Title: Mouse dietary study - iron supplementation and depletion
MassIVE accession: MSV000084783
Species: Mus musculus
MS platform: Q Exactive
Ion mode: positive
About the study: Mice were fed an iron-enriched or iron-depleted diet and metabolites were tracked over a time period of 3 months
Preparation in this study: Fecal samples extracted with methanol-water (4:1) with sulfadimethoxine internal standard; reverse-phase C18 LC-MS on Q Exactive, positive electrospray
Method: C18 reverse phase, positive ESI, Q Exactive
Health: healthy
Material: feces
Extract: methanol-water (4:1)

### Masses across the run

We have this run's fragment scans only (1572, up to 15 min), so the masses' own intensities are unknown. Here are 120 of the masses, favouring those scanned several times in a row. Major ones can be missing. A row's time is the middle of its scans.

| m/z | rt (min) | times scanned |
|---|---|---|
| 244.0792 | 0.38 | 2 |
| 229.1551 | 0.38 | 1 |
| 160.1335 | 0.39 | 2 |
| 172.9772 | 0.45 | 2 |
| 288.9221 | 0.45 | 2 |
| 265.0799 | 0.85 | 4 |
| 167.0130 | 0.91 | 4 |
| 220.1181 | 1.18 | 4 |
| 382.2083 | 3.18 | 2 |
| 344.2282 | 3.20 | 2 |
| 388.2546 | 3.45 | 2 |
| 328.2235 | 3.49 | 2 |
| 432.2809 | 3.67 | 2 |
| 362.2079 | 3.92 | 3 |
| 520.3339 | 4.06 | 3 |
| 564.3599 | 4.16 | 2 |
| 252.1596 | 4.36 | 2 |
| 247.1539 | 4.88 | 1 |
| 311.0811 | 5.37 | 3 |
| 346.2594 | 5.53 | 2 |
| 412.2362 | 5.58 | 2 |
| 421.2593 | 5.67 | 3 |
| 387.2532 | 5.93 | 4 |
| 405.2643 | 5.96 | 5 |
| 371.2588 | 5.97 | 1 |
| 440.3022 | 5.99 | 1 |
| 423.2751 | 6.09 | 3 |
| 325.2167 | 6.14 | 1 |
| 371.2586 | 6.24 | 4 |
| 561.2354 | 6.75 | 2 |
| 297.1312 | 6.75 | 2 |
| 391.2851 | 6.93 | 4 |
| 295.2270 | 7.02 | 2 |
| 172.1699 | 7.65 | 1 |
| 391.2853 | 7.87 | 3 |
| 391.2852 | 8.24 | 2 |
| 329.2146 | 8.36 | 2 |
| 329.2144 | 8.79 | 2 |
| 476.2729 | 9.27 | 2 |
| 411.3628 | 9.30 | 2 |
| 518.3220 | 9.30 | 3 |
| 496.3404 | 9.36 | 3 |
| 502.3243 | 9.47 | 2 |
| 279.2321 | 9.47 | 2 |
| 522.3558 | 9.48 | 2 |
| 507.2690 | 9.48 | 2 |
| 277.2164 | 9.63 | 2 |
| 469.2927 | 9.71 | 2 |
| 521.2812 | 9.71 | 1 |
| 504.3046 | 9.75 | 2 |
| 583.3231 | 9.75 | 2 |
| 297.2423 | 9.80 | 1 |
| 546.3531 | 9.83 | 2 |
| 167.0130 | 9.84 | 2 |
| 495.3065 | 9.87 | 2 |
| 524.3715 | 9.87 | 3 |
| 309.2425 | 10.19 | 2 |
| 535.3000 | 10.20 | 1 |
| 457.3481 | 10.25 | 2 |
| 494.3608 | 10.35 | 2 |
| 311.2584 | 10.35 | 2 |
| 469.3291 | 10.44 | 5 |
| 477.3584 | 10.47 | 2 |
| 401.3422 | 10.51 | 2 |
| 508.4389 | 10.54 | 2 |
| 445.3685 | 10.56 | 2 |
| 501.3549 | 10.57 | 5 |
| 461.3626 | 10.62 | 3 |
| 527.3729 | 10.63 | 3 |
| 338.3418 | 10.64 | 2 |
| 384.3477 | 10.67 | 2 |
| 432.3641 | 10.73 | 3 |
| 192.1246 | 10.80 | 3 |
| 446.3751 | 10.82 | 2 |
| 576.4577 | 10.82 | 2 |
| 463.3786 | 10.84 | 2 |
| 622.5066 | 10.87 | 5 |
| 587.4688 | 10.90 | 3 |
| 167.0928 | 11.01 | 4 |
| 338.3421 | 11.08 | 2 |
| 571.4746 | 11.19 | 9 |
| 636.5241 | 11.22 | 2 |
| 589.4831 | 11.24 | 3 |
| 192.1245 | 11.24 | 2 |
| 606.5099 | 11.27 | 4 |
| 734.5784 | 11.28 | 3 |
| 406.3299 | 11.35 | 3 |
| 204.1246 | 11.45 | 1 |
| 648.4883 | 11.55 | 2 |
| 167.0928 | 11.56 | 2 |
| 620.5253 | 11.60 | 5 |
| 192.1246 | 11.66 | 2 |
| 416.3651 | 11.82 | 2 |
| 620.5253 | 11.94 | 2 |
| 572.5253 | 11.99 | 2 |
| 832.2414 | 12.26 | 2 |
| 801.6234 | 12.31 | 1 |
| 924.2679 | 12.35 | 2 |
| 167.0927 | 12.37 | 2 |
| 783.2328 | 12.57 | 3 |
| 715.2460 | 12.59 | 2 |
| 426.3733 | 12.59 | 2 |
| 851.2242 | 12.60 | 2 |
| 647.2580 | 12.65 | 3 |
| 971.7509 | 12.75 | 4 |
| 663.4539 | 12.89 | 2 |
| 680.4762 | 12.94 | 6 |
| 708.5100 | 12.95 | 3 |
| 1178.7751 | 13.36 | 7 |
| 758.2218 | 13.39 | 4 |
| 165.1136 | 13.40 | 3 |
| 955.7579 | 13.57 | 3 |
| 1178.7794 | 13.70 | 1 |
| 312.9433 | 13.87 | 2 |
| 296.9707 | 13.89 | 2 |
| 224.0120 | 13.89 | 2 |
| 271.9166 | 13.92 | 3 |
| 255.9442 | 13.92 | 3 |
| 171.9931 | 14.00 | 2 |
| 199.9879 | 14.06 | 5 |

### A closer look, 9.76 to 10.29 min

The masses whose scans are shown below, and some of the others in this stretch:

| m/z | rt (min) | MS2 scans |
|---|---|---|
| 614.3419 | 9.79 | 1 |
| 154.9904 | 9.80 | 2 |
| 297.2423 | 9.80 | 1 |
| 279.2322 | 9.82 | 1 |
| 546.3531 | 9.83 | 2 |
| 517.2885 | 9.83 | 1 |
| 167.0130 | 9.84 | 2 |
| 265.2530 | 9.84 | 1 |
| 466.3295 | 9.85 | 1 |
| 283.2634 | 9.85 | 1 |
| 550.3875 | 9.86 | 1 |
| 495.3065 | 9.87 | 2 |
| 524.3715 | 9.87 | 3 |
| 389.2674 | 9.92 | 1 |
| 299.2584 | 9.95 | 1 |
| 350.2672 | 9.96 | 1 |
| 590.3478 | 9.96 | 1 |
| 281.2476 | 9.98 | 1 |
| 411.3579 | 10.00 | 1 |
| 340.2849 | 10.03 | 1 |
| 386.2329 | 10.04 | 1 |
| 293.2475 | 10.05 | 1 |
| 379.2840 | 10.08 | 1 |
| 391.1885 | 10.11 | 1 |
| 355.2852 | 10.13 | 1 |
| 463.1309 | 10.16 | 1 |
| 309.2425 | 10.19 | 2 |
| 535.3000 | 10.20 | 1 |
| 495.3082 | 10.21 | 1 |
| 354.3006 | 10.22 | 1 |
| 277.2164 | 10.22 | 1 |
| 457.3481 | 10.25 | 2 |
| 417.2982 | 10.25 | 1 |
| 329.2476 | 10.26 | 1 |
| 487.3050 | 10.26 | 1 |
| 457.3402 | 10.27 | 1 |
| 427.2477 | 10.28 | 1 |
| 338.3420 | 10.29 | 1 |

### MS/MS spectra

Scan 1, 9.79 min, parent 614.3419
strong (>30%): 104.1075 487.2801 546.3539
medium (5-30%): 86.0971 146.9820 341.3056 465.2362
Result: Fragments with one fitting formula: 104.1075 C5H14NO+, 86.0971 C5H12N+. Often a marker: 104.1075 (choline); isomers are possible.

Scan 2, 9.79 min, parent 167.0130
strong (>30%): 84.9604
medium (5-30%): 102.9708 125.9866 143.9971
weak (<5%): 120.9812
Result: Reads as inorganic or metal-containing ion.

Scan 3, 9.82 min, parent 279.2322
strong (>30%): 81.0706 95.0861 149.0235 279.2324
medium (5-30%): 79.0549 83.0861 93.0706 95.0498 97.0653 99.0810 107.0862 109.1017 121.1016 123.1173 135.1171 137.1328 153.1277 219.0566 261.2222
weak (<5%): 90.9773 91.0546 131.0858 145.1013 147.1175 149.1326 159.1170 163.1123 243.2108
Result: Composition C18H31O2+; not identified further. Class: Fatty Acyls. May be an in-source fragment.
Peak formulas, by exact mass: 79.0549 = C6H7+ | 81.0706 = C6H9+ (loss of C12H22O2) | 83.0861 = C6H11+ (loss of C12H20O2) | 91.0546 = C7H7+ (loss of C11H24O2) | 93.0706 = C7H9+ (loss of C11H22O2) | 95.0498 = C6H7O+ (loss of C12H24O) | 95.0861 = C7H11+ (loss of C11H20O2) | 97.0653 = C6H9O+ (loss of C12H22O) | 99.0810 = C6H11O+ (loss of C12H20O) | 107.0862 = C8H11+ (loss of C10H20O2) | 109.1017 = C8H13+ (loss of C10H18O2) | 121.1016 = C9H13+ (loss of C9H18O2) | 123.1173 = C9H15+ (loss of C9H16O2) | 135.1171 = C10H15+ (loss of C8H16O2) | 137.1328 = C10H17+ (loss of C8H14O2) | 147.1175 = C11H15+ (loss of C7H16O2) | 153.1277 = C10H17O+ (loss of C8H14O) | 243.2108 = C18H27+ (loss of 2 H2O) | 261.2222 = C18H29O+ (loss of H2O) | 279.2324 = precursor

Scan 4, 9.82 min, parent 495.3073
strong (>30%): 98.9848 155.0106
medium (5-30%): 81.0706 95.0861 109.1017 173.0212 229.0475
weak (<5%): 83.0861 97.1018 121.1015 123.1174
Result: C24H48O8P+; most likely C24H47O8P as [M+H]+. No structure assigned. Class: Glycerophospholipids.
Peak formulas, by exact mass: 81.0706 = C6H9+ | 95.0861 = C7H11+ | 97.1018 = C7H13+ | 98.9848 = H4O4P+ | 109.1017 = C8H13+ | 155.0106 = C3H8O5P+ | 173.0212 = C3H10O6P+ | 229.0475 = C6H14O7P+

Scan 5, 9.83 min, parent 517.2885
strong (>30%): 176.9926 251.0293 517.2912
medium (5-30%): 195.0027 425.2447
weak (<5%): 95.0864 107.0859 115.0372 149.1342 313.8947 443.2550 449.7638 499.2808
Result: Elutes with scan 4, and the two masses fit one molecule, C24H47O8P, as [M+H]+ there and [M+Na]+ here. A weak lead: LPG O-18:2, C24H47O8P, [M+Na]+.
Peak formulas, by exact mass: 95.0864 = C7H11+ | 107.0859 = C8H11+ | 115.0372 = C3H8NaO3+ | 176.9926 = C3H7NaO5P+ | 195.0027 = C3H9NaO6P+ | 251.0293 = C6H13NaO7P+ | 425.2447 = C21H39NaO5P+ (loss of C3H8O3) | 443.2550 = C21H41NaO6P+ (loss of C3H6O2) | 499.2808 = C24H45NaO7P+ (loss of H2O) | 517.2912 = precursor

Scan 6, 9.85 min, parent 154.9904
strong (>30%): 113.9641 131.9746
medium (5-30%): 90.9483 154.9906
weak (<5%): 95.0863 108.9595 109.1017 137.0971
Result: Likely iron adduct ion: FeC4H7N2O+.

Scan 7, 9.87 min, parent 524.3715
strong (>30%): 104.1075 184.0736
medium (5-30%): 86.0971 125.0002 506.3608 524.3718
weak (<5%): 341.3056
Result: [M+H]+ of LPC 18:0, C26H54NO7P (rule-based lipid annotation).
Peak formulas, by exact mass: 86.0971 = C5H12N+ | 104.1075 = C5H14NO+ | 125.0002 = C2H6O4P+ | 184.0736 = C5H15NO4P+ | 506.3608 = C26H53NO6P+ (loss of H2O) | 524.3718 = precursor

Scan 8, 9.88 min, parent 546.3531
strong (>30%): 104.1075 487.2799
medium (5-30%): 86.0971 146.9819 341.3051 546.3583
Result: Appears at about the same time as scan 7, and together they fit one molecule, C26H54NO7P, as [M+H]+ there and [M+Na]+ here. C26H54NO7P, seen as [M+Na]+: LPC 18:0. Branching and the place of the chain on the backbone are not determined. (lysophosphatidylcholine).
Peak formulas, by exact mass: 86.0971 = C5H12N+ | 104.1075 = C5H14NO+ | 146.9819 = C2H5NaO4P+ | 341.3051 = C21H41O3+ | 487.2799 = C23H45NaO7P+ (loss of C3H9N) | 546.3583 = precursor

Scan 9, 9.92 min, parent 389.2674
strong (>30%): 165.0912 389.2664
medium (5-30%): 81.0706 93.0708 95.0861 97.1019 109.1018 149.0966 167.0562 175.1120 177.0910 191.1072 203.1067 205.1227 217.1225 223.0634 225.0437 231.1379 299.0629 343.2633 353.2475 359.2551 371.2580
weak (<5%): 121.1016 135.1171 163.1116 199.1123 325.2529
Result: Precursor loses H2O to 371.2580. Fragments with one fitting formula: 149.0966 C10H13O+, 109.1018 C8H13+, 97.1019 C7H13+, 95.0861 C7H11+, 93.0708 C7H9+, 81.0706 C6H9+. Ranked ion formulas (unconfirmed): C22H38NaO4+ 0.10.

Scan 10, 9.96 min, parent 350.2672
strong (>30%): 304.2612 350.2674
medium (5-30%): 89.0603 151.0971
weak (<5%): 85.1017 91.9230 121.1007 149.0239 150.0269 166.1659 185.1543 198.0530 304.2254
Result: Fragments with one fitting formula: 151.0971 C6H15O4+, 89.0603 C4H9O2+. Ranked ion formulas (unconfirmed): C19H37NNaO3+ 0.10.

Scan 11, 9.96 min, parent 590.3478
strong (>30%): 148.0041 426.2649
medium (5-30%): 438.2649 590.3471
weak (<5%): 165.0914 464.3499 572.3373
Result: C31H53NNaO6S+; most likely C31H53NO6S as [M+Na]+. No structure assigned. Class: Prenol lipids.
Peak formulas, by exact mass: 426.2649 = C21H41NNaO4S+ (loss of C10H12O2) | 590.3471 = precursor
Possible structures for C31H53NO6S [M+Na]+ (probability): 15% Cc1c(C)c2c(c(C)c1O)CCC(C)(CCCC(C)CCCC(C)CCCC(C)C(=O)NCCS(=O)(=O)O)O2 (in silico) | 85% other

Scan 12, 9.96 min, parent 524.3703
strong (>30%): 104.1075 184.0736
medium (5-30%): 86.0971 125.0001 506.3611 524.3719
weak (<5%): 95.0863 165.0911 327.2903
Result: LPC 18:0, C26H54NO7P, [M+H]+; lysophosphatidylcholine by its class-specific fragments. Branching and the place of the chain on the backbone are not determined.
Peak formulas, by exact mass: 86.0971 = C5H12N+ | 104.1075 = C5H14NO+ | 125.0001 = C2H6O4P+ | 184.0736 = C5H15NO4P+ | 506.3611 = C26H53NO6P+ (loss of H2O) | 524.3719 = precursor

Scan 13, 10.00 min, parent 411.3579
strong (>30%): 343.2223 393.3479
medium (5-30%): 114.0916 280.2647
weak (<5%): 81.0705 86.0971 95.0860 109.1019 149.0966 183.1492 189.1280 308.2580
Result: Composition C24H47N2O3+; not identified further.

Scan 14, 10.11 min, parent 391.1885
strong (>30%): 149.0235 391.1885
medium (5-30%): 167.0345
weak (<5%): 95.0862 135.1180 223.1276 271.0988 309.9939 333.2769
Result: C23H28NaO4+; most likely C23H28O4 as [M+Na]+. No structure assigned. Another ion of the same compound would help confirm this.
Peak formulas, by exact mass: 149.0235 = C8H5O3+ | 167.0345 = C8H7O4+ | 391.1885 = precursor

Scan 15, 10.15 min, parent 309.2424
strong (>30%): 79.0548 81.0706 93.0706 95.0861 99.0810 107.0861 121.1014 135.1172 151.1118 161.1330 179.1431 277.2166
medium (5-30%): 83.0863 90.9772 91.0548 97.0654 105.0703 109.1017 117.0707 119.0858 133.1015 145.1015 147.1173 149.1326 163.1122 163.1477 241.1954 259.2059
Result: Composition C19H33O3+; not identified further. Class: Fatty Acyls.
Peak formulas, by exact mass: 79.0548 = C6H7+ | 81.0706 = C6H9+ | 83.0863 = C6H11+ | 91.0548 = C7H7+ | 93.0706 = C7H9+ | 95.0861 = C7H11+ | 97.0654 = C6H9O+ | 99.0810 = C6H11O+ | 105.0703 = C8H9+ | 107.0861 = C8H11+ | 109.1017 = C8H13+ | 117.0707 = C9H9+ | 119.0858 = C9H11+ (loss of C10H22O3) | 121.1014 = C9H13+ (loss of C10H20O3) | 133.1015 = C10H13+ (loss of C9H20O3) | 135.1172 = C10H15+ (loss of C9H18O3) | 145.1015 = C11H13+ | 147.1173 = C11H15+ (loss of C8H18O3) | 149.1326 = C11H17+ (loss of C8H16O3) | 151.1118 = C10H15O+ (loss of C9H18O2) | 161.1330 = C12H17+ (loss of C7H16O3) | 163.1122 = C11H15O+ (loss of C8H18O2) | 179.1431 = C12H19O+ (loss of C7H14O2) | 241.1954 = C18H25+ | 259.2059 = C18H27O+ | 277.2166 = C18H29O2+ (loss of CH4O)

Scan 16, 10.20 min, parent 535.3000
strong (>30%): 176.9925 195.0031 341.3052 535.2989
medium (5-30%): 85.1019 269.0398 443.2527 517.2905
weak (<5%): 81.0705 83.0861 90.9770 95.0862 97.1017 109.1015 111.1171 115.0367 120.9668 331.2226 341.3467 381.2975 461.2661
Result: Precursor loses H2O to 517.2905. Fragments with one fitting formula: 95.0862 C7H11+, 85.1019 C6H13+.

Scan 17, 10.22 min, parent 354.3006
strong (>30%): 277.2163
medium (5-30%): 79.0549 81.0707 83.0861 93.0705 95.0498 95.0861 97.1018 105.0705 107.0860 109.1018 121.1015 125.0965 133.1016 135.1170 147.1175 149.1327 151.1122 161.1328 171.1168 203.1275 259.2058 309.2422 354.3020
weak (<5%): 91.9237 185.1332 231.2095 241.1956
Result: A weak lead: FA 21:3;O, C21H36O3, [M+NH4]+.
Peak formulas, by exact mass: 79.0549 = C6H7+ | 81.0707 = C6H9+ | 83.0861 = C6H11+ | 93.0705 = C7H9+ | 95.0498 = C6H7O+ | 95.0861 = C7H11+ | 97.1018 = C7H13+ | 105.0705 = C8H9+ | 107.0860 = C8H11+ | 109.1018 = C8H13+ | 121.1015 = C9H13+ | 125.0965 = C8H13O+ | 133.1016 = C10H13+ | 135.1170 = C10H15+ | 147.1175 = C11H15+ | 149.1327 = C11H17+ | 151.1122 = C10H15O+ | 161.1328 = C12H17+ | 171.1168 = C13H15+ | 241.1956 = C18H25+ | 259.2058 = C18H27O+ | 277.2163 = C18H29O2+ | 354.3020 = precursor

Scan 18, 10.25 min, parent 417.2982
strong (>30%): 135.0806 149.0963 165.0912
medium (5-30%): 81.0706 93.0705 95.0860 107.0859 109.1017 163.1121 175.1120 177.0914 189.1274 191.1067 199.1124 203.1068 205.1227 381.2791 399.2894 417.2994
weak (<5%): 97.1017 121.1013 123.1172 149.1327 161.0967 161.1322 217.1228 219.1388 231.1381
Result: C26H41O4+; most likely C26H40O4 as [M+H]+. No structure assigned. Class: Prenol lipids.
Peak formulas, by exact mass: 81.0706 = C6H9+ | 93.0705 = C7H9+ | 95.0860 = C7H11+ | 107.0859 = C8H11+ | 109.1017 = C8H13+ | 121.1013 = C9H13+ | 135.0806 = C9H11O+ | 149.0963 = C10H13O+ | 149.1327 = C11H17+ | 161.0967 = C11H13O+ | 163.1121 = C11H15O+ | 165.0912 = C10H13O2+ | 175.1120 = C12H15O+ | 177.0914 = C11H13O2+ | 189.1274 = C13H17O+ | 191.1067 = C12H15O2+ | 199.1124 = C14H15O+ | 203.1068 = C13H15O2+ | 205.1227 = C13H17O2+ | 219.1388 = C14H19O2+ (loss of C12H22O2) | 381.2791 = C26H37O2+ (loss of 2 H2O) | 399.2894 = C26H39O3+ (loss of H2O) | 417.2994 = precursor
Possible structures for C26H40O4 [M+H]+ (probability): 8% CC(=CCCCCC(C)C(=O)O)CCCC1(C)CCc2c(C)c(O)c(C)c(C)c2O1 | 5% CC(=CCCC(C)CCCC1(C)CCc2c(C)c(O)c(C)c(C)c2O1)CCC(=O)O (in silico) | 87% other

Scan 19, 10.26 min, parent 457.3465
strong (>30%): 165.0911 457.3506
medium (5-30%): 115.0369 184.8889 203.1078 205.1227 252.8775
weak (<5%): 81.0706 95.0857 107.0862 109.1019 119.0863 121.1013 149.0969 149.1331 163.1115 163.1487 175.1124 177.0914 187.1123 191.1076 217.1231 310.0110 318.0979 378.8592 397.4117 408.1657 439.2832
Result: Fragments with one fitting formula: 163.1487 C12H19+, 149.0969 C10H13O+, 121.1013 C9H13+, 109.1019 C8H13+, 107.0862 C8H11+, 95.0857 C7H11+, 81.0706 C6H9+.

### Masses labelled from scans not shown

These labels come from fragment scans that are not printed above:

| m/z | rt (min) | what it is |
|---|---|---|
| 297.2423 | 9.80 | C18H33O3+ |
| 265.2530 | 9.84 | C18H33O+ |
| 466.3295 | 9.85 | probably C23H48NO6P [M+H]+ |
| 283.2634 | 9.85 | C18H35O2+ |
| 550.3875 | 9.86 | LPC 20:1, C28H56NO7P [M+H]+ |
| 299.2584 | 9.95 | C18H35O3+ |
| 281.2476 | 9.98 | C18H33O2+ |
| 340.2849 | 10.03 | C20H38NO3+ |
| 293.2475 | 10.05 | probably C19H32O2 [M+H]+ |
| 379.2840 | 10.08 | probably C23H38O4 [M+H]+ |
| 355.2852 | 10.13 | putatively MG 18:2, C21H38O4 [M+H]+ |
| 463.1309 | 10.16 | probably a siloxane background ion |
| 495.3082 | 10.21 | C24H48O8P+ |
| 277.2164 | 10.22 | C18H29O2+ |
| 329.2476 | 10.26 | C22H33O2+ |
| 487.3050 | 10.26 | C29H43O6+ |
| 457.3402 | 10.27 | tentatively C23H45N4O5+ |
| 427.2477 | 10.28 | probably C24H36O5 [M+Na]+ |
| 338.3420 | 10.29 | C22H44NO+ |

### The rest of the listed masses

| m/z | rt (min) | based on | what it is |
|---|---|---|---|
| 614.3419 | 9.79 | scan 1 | unknown |
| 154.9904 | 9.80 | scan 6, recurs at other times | probably an iron adduct ion (perhaps background, or a peak's tail) |
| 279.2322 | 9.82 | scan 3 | C18H31O2+ |
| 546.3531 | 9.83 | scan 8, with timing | probably [M+Na]+ of the molecule that gives 524.3715 (LPC 18:0) |
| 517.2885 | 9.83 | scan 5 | tentatively LPG O-18:2, C24H47O8P [M+Na]+ |
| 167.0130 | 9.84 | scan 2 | probably an inorganic or metal-containing ion |
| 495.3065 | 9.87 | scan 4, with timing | probably [M+H]+ of the molecule that gives 517.2885 (tentatively LPG O-18:2) |
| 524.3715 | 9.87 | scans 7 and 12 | LPC 18:0, C26H54NO7P [M+H]+ |
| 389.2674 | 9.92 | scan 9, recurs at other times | unknown (perhaps background, or a peak's tail) |
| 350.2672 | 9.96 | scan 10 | unknown |
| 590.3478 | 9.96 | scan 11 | probably C31H53NO6S [M+Na]+ |
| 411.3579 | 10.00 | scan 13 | probably C24H47N2O3+ |
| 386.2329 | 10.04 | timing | probably [M+NH4]+ of the molecule that gives 391.1885 (C23H28O4) |
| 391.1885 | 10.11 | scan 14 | probably C23H28O4 [M+Na]+ |
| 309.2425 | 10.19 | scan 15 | C19H33O3+ |
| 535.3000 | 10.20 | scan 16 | unknown |
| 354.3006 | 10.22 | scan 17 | tentatively FA 21:3;O, C21H36O3 [M+NH4]+ |
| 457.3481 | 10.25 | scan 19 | unknown |
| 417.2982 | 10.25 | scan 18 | probably C26H40O4 [M+H]+ |

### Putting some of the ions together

- At 9.83 min, 2 masses probably come from one molecule, tentatively LPG O-18:2 (C24H47O8P): 517.2885 [M+Na]+ and 495.3065 [M+H]+.
- At 9.87 min, 2 masses probably come from one molecule, LPC 18:0 (C26H54NO7P): 524.3715 [M+H]+ and 546.3531 [M+Na]+.
- At 10.11 min, 2 masses probably come from one molecule, C23H28O4: 391.1885 [M+Na]+ and 386.2329 [M+NH4]+.